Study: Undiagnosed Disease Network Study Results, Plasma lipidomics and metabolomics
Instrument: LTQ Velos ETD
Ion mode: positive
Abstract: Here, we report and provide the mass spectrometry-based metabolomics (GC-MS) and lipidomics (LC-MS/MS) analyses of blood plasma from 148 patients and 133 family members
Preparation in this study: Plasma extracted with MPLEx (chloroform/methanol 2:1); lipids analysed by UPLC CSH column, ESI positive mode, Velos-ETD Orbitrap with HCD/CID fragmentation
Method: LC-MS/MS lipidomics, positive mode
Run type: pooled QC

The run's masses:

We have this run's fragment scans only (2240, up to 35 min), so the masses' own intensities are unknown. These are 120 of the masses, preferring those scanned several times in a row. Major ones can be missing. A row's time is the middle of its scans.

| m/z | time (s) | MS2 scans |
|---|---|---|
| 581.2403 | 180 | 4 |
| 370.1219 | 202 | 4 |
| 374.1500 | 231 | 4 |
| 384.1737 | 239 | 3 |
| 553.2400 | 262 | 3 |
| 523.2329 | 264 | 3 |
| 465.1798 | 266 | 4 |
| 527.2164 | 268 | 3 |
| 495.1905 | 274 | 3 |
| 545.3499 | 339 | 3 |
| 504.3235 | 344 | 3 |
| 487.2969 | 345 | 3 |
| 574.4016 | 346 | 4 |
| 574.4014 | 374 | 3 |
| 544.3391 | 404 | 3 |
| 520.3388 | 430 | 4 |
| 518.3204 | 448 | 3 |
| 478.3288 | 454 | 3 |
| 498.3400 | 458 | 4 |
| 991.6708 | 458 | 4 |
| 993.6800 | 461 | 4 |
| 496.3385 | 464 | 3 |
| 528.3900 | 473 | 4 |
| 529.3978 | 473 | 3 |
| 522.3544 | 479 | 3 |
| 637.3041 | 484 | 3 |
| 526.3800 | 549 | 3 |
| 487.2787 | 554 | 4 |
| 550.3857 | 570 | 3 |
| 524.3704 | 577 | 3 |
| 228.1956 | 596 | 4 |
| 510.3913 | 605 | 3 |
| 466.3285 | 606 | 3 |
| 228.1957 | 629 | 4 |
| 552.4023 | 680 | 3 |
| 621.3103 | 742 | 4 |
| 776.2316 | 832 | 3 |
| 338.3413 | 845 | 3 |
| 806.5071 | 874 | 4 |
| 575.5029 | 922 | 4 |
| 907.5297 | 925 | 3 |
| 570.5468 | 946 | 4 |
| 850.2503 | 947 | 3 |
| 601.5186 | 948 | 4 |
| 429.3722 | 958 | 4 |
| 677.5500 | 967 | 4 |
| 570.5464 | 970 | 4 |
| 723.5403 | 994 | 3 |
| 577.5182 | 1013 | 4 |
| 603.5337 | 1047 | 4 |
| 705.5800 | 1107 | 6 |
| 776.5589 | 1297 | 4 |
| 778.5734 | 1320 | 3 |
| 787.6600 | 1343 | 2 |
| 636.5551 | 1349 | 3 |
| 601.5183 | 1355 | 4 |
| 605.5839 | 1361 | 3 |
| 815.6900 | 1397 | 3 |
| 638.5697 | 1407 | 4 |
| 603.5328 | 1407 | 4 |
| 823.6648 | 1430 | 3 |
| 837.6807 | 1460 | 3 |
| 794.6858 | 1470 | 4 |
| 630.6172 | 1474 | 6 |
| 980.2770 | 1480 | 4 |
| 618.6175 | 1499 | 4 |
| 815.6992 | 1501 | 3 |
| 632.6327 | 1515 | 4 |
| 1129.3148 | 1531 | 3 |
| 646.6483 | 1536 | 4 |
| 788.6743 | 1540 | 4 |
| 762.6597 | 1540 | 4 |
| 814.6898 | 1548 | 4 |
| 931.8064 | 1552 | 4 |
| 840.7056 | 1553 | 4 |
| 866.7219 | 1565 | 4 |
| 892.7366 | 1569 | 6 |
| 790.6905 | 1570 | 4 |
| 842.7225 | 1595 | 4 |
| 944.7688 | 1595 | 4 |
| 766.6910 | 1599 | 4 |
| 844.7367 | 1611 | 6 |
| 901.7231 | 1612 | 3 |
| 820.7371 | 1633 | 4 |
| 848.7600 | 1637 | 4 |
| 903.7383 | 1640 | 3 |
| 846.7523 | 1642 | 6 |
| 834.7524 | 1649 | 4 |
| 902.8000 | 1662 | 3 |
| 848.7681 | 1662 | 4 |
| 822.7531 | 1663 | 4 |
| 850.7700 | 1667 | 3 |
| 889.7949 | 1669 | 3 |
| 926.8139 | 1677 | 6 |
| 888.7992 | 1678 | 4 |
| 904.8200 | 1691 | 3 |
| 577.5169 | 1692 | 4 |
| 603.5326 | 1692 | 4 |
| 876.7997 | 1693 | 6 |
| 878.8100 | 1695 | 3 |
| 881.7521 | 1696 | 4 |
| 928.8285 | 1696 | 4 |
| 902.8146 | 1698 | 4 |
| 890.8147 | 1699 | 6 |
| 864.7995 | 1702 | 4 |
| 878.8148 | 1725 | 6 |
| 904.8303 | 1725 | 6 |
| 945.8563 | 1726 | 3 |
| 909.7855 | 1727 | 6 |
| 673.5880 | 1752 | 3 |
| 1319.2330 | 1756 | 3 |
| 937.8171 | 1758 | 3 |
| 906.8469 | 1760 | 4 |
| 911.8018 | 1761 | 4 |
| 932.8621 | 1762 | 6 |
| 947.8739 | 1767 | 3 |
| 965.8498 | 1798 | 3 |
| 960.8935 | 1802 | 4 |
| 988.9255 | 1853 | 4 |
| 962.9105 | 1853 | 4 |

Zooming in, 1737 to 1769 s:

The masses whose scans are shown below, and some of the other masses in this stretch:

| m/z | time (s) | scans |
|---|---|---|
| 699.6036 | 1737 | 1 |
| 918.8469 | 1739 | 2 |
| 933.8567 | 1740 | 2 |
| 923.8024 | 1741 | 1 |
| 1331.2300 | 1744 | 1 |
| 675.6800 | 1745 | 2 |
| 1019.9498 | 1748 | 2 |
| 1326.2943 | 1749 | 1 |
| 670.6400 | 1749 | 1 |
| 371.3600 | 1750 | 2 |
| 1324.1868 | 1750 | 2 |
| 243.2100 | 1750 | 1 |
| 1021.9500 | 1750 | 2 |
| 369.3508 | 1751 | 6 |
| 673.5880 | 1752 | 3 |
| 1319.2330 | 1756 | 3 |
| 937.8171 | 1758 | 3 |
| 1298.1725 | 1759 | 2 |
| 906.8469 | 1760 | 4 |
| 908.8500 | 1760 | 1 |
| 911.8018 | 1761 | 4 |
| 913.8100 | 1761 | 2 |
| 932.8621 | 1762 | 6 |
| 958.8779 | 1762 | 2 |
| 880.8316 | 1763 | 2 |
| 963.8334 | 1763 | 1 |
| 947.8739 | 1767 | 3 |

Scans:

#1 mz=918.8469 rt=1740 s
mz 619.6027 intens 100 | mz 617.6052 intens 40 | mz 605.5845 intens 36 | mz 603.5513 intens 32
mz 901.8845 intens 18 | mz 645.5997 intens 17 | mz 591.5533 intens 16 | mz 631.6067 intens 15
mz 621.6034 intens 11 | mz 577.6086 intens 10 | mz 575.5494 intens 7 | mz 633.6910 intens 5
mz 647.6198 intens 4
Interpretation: Ion formula probably C58H112NO6+.
Peaks:
605.5845 = C40H77O3+
619.6027 = C41H79O3+
633.6910 = C44H89O+
645.5997 = C39H81O6+

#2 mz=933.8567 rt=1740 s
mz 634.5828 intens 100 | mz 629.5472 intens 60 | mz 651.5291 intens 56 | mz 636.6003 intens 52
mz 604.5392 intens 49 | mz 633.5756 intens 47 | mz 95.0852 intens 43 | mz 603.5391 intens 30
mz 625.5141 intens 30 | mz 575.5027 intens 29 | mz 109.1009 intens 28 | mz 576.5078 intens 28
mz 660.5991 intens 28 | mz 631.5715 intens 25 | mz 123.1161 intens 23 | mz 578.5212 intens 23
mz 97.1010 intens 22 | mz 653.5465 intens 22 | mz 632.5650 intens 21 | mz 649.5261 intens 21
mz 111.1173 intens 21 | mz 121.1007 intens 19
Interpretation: Ion formula probably C58H113N2O6+. A better scan would help confirm this. Confidence 0.74.
Peaks:
95.0852 = C7H11+
97.1010 = C7H13+
109.1009 = C8H13+
111.1173 = C8H15+
121.1007 = C9H13+
123.1161 = C9H15+
575.5027 = C37H67O4+
625.5141 = C36H69N2O6+
629.5472 = C36H73N2O6+
633.5756 = C36H77N2O6+
649.5261 = C39H71NO6+•
651.5291 = C38H71N2O6+
653.5465 = C38H73N2O6+

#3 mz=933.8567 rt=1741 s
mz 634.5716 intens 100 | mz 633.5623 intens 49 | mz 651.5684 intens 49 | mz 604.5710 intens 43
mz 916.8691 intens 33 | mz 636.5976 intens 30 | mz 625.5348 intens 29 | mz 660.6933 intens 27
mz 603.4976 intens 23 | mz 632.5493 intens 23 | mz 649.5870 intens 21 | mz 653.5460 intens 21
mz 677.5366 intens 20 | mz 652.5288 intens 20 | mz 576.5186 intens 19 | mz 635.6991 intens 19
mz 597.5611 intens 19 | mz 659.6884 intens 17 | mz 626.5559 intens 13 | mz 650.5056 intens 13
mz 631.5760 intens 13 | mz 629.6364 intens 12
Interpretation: Ion formula probably C58H113N2O6+. A better scan would help confirm this.

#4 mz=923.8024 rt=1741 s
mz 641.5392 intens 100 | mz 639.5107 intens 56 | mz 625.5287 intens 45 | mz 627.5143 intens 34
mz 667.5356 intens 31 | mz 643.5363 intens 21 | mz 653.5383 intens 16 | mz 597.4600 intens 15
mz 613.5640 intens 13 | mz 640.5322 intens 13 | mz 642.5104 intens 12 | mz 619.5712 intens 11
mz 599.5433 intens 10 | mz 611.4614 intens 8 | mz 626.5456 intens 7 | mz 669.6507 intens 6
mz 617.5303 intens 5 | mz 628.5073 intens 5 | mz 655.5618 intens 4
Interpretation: Ion formula probably C60H107O6+. A better scan would help confirm this.

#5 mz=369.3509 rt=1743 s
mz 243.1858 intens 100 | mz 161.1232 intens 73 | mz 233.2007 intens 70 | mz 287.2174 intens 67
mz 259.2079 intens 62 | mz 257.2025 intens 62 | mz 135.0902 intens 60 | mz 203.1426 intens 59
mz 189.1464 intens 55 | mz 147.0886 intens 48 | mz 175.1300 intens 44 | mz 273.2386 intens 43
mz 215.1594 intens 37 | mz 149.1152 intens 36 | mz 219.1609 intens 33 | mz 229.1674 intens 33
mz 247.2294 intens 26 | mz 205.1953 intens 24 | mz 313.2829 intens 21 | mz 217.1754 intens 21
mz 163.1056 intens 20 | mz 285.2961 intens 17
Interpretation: Ion formula probably C27H45+. A better scan would help confirm this. Some main peaks are unassigned, so the spectrum may be mixed.

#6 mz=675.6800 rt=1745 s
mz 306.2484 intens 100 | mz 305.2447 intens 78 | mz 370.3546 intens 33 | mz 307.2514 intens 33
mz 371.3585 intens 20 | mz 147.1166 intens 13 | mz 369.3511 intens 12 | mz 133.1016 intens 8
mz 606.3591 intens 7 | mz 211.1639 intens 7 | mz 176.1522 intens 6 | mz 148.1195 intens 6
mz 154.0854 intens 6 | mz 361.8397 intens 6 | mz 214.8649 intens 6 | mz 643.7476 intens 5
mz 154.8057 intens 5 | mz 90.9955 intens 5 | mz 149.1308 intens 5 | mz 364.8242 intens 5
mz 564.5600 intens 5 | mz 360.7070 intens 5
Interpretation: Small ions: 147.1166 C11H15+, 133.1016 C10H13+. No confident formula. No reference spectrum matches.

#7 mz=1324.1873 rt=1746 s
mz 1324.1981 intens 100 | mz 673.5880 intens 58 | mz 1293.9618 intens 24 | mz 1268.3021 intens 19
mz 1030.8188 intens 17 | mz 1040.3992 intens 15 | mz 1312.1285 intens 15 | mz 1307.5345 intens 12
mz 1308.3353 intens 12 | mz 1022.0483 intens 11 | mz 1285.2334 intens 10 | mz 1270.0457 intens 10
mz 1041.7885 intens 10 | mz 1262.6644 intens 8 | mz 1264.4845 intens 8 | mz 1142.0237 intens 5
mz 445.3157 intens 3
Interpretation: Ion formula probably C90H156NaO4+. Another ion of the same compound would help confirm this. Some main peaks are unassigned, so the spectrum may be mixed.

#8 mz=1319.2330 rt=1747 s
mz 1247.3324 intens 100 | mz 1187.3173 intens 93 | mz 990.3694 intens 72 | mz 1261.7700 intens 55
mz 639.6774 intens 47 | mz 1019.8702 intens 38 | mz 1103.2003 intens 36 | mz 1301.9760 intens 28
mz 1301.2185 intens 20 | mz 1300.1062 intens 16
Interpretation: Ion formula probably C90H160NO4+. Another ion of the same compound would help confirm this.

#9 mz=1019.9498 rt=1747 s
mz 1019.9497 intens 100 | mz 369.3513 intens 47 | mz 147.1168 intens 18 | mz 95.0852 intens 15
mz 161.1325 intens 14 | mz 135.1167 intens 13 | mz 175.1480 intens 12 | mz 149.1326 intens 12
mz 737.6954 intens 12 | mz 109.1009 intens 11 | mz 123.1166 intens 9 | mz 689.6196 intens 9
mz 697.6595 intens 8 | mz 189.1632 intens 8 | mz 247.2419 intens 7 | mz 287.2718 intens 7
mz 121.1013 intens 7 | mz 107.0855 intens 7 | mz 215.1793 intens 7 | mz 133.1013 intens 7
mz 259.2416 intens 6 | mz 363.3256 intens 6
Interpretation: [M+H]+ of C72H122O2; a weak lead is CC(C)CCCC(C)C1CCC2C3CC=C4CC(CCCCCCCCC=CCCCCCCCC(=O)OC5CCC6(C)C(=CCC7C6CCC6(C)C(C(C)CCCC(C)C)CCC76)C5)CCC4(C)C3CCC12C or something close to it. A better scan would help confirm this. Confidence 0.61.
Peaks:
95.0852 = C7H11+
107.0855 = C8H11+
109.1009 = C8H13+
121.1013 = C9H13+
123.1166 = C9H15+
133.1013 = C10H13+
135.1167 = C10H15+
147.1168 = C11H15+
149.1326 = C11H17+
161.1325 = C12H17+
175.1480 = C13H19+
189.1632 = C14H21+
215.1793 = C16H23+
247.2419 = C18H31+
259.2416 = C19H31+
363.3256 = C24H43O2+
369.3513 = C27H45+
737.6954 = C54H89+
1019.9497 = precursor

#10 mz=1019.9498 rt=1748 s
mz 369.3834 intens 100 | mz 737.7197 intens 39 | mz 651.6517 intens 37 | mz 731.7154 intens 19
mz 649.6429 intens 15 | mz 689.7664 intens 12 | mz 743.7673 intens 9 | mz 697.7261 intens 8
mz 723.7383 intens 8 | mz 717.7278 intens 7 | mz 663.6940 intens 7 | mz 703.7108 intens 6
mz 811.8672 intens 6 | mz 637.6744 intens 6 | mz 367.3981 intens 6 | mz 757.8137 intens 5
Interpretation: Ion formula probably C72H123O2+. A better scan would help confirm this. Some main peaks are unassigned, so the spectrum may be mixed.

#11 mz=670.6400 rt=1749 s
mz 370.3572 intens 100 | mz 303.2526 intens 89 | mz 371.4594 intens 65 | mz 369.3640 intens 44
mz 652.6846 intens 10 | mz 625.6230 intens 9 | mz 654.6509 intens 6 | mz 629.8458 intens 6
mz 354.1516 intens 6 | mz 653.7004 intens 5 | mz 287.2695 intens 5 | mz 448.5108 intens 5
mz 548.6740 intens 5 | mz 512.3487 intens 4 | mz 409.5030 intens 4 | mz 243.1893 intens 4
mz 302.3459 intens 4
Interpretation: Ion formula probably C45H82NO2+. What was isolated is the M+2 isotope of that ion.

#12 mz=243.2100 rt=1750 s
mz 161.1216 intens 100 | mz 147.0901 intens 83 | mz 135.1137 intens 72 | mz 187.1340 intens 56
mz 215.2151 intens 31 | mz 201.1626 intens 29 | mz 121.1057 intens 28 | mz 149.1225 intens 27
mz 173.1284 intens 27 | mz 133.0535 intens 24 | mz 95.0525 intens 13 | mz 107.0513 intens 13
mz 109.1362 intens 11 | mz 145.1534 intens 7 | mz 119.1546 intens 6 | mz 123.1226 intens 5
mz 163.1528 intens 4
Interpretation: The ion is C18H27+. A better scan would help confirm this. Some main peaks are unassigned, so the spectrum may be mixed.

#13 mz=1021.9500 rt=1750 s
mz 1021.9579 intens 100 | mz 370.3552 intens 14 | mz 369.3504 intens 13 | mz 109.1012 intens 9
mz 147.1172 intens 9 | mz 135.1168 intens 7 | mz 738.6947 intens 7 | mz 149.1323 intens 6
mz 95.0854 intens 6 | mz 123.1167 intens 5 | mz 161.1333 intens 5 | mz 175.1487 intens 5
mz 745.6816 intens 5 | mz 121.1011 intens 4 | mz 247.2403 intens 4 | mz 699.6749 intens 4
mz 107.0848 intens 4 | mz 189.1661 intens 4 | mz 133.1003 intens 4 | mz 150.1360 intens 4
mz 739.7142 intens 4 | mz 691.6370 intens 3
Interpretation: Small ions: 149.1323 C11H17+, 147.1172 C11H15+, 135.1168 C10H15+, 123.1167 C9H15+, 121.1011 C9H13+, 109.1012 C8H13+, 107.0848 C8H11+, 95.0854 C7H11+. No confident formula. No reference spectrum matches.

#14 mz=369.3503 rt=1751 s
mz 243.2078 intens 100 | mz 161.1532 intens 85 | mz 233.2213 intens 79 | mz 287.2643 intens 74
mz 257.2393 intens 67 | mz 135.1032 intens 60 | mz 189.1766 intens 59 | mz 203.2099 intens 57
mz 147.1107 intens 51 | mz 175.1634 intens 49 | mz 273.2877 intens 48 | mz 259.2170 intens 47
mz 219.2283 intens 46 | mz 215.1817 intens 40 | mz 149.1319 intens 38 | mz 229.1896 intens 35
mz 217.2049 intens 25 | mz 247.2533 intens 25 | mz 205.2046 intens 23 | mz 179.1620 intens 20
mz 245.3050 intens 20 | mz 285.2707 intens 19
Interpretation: Ion formula probably C27H45+. A better scan would help confirm this. Some main peaks are unassigned, so the spectrum may be mixed.

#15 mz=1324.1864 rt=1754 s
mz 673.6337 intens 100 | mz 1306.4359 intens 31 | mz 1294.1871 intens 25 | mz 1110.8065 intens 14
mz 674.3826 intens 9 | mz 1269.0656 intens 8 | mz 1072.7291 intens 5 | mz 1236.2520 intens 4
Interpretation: The ion is C90H156NaO4+. Another ion of the same compound would help confirm this. Some main peaks are unassigned, so the spectrum may be mixed.

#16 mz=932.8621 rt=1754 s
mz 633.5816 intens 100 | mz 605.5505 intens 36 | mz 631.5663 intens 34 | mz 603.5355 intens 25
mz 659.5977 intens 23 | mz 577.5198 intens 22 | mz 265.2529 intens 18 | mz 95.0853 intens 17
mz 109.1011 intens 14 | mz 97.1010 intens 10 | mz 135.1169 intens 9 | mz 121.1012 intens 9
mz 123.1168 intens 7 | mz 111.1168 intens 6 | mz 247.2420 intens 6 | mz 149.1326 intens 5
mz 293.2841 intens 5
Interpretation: [M+NH4]+ of TG 56:2, C59H110O6 (rule-based lipid annotation).
Peaks:
95.0853 = C7H11+
97.1010 = C7H13+
109.1011 = C8H13+
111.1168 = C8H15+
121.1012 = C9H13+
123.1168 = C9H15+
135.1169 = C10H15+
149.1326 = C11H17+
247.2420 = C18H31+
265.2529 = C18H33O+
293.2841 = C20H37O+
577.5198 = C37H69O4+
603.5355 = C39H71O4+
605.5505 = C39H73O4+
631.5663 = C41H75O4+
633.5816 = C41H77O4+
659.5977 = C43H79O4+

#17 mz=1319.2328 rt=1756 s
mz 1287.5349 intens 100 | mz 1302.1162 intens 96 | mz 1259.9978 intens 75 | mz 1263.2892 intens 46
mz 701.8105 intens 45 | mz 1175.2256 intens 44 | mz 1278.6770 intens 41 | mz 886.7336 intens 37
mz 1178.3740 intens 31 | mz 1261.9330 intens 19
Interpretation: Ion formula probably C90H160NO4+. Another ion of the same compound would help confirm this. Some main peaks are unassigned, so the spectrum may be mixed.

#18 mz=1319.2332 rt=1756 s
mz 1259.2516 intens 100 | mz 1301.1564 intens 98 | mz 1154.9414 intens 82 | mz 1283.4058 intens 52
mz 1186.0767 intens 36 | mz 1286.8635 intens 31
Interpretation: Ion formula probably C90H160NO4+. Another ion of the same compound would help confirm this.

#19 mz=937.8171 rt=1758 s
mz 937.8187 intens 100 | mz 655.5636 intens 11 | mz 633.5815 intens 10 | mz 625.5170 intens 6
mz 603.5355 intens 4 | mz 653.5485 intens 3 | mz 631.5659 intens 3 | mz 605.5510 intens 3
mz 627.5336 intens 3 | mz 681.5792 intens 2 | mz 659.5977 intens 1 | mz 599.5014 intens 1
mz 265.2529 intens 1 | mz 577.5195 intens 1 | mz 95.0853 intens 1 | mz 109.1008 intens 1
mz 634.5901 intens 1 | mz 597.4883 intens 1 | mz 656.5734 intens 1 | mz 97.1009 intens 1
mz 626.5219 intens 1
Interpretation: Comes out with scan 16, and together they fit one molecule, C59H110O6, as [M+NH4]+ there and [M+Na]+ here. That would make the ion C59H110NaO6+.
Peaks:
95.0853 = C7H11+
97.1009 = C7H13+
109.1008 = C8H13+
265.2529 = C18H33O+
577.5195 = C37H69O4+
603.5355 = C39H71O4+
605.5510 = C39H73O4+
625.5170 = C39H70NaO4+
653.5485 = C41H74NaO4+
659.5977 = C43H79O4+
681.5792 = C43H78NaO4+
937.8187 = precursor

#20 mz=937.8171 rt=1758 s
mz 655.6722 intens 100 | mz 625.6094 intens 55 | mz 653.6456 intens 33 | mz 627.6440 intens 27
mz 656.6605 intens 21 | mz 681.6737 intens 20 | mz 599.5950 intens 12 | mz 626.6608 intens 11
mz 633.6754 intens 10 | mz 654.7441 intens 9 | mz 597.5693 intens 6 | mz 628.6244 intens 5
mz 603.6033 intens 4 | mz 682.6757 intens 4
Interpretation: Elutes with scan 16, and the two masses fit one molecule, C59H110O6, as [M+NH4]+ there and [M+Na]+ here. The ion is then C59H110NaO6+.
Peaks:
599.5950 = C38H79O4+
603.6033 = C39H80NaO2+
627.6440 = C44H83O+
653.6456 = C42H85O4+
681.6737 = C44H89O4+

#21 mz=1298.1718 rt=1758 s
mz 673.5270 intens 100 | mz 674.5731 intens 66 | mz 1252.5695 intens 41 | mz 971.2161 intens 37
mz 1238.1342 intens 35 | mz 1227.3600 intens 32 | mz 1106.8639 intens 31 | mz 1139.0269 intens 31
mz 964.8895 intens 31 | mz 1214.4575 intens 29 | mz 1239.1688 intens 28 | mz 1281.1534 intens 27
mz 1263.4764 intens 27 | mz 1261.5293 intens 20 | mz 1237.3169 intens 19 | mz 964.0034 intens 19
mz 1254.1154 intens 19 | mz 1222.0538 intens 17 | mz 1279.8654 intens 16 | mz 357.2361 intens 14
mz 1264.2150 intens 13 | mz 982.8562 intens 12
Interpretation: The ion is C90H153O4+. Another ion of the same compound would help confirm this. Some main peaks are unassigned, so the spectrum may be mixed.

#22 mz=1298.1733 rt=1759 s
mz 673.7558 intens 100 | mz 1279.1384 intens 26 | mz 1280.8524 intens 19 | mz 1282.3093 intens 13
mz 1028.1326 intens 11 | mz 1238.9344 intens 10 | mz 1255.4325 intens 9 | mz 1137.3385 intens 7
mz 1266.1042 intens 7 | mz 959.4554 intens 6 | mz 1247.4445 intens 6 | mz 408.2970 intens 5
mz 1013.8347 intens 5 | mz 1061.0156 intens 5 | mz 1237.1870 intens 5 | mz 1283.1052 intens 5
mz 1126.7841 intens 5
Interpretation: Ion formula probably C90H153O4+. Another ion of the same compound would help confirm this.

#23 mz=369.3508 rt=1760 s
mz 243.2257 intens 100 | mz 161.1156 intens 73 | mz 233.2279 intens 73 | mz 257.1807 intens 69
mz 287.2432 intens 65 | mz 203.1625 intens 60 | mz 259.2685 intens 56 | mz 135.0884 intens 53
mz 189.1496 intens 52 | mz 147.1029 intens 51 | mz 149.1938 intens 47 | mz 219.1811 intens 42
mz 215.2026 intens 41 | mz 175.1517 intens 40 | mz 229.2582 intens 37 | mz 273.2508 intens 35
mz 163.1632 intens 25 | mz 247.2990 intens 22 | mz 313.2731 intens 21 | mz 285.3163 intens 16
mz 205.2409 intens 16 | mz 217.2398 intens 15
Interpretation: The ion is C27H45+. A better scan would help confirm this. Some main peaks are unassigned, so the spectrum may be mixed.

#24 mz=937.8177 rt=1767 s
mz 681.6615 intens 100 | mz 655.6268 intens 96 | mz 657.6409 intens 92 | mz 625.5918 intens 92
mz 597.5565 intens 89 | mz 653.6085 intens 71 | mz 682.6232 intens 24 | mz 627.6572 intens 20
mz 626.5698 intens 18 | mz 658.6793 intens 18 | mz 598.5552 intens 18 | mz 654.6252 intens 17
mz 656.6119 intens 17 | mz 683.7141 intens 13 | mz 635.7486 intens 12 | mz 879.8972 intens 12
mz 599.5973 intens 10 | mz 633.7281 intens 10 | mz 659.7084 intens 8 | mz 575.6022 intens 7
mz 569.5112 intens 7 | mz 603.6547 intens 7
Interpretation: This mass peaks at the same time as that of scan 16, and together they fit one molecule, C59H110O6, as [M+NH4]+ there and [M+Na]+ here. So this ion is probably C59H110NaO6+.
Peaks:
569.5112 = C35H69O5+
597.5565 = C39H74NaO2+
599.5973 = C38H79O4+
625.5918 = C43H77O2+
633.7281 = C45H93+
653.6085 = C41H81O5+
656.6119 = C44H80O3+•
657.6409 = C41H85O5+
659.7084 = C46H91O+

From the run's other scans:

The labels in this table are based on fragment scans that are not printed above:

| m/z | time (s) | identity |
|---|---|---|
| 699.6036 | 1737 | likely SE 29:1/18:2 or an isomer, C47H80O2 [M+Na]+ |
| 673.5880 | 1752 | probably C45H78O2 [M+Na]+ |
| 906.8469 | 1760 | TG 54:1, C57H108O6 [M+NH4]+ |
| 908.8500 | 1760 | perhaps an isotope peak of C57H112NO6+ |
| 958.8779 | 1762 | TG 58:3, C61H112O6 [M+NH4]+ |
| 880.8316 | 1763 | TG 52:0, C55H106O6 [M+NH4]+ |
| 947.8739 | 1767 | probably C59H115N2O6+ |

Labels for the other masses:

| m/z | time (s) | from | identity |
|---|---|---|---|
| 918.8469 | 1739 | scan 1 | tentatively C58H112NO6+ |
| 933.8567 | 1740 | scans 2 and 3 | tentatively C58H113N2O6+ |
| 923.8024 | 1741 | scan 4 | tentatively C60H107O6+ |
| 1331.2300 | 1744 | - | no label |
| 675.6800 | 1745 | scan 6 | no label |
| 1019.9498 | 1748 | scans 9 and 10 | tentatively CC(C)CCCC(C)C1CCC2C3CC=C4CC(CCCCCCCCC=CCCCCCCCC(=O)OC5CCC6(C)C(=CCC7C6CCC6(C)C(C(C)CCCC(C)C)CCC76)C5)CCC4(C)C3CCC12C or an isomer, C72H122O2 [M+H]+ |
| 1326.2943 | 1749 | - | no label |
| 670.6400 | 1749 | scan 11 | perhaps an isotope peak of C45H82NO2+ |
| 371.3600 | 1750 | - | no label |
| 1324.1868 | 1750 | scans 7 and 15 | tentatively C90H156NaO4+ (the spectrum may be mixed) |
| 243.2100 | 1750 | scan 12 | probably C18H27+ (the spectrum may be mixed) |
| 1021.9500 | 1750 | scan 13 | no label |
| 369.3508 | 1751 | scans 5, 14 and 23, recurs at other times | tentatively C27H45+ (the spectrum may be mixed) (perhaps background, or a peak's tail) |
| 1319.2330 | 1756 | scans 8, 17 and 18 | tentatively C90H160NO4+ |
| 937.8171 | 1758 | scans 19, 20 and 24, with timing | probably [M+Na]+ of the molecule that gives 932.8621 (TG 56:2) |
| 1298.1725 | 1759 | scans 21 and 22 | probably C90H153O4+ (the spectrum may be mixed) |
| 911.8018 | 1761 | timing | probably [M+Na]+ of the molecule that gives 906.8469 (TG 54:1) |
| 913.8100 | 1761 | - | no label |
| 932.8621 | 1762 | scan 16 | TG 56:2, C59H110O6 [M+NH4]+ |
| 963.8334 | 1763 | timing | probably [M+Na]+ of the molecule that gives 958.8779 (TG 58:3) |

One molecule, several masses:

- At 1760 s, 2 masses probably come from one molecule, TG 54:1 (C57H108O6): 906.8469 [M+NH4]+ and 911.8018 [M+Na]+.
- At 1762 s, 2 masses probably come from one molecule, TG 56:2 (C59H110O6): 932.8621 [M+NH4]+ and 937.8171 [M+Na]+.
- At 1762 s, 2 masses probably come from one molecule, TG 58:3 (C61H112O6): 958.8779 [M+NH4]+ and 963.8334 [M+Na]+.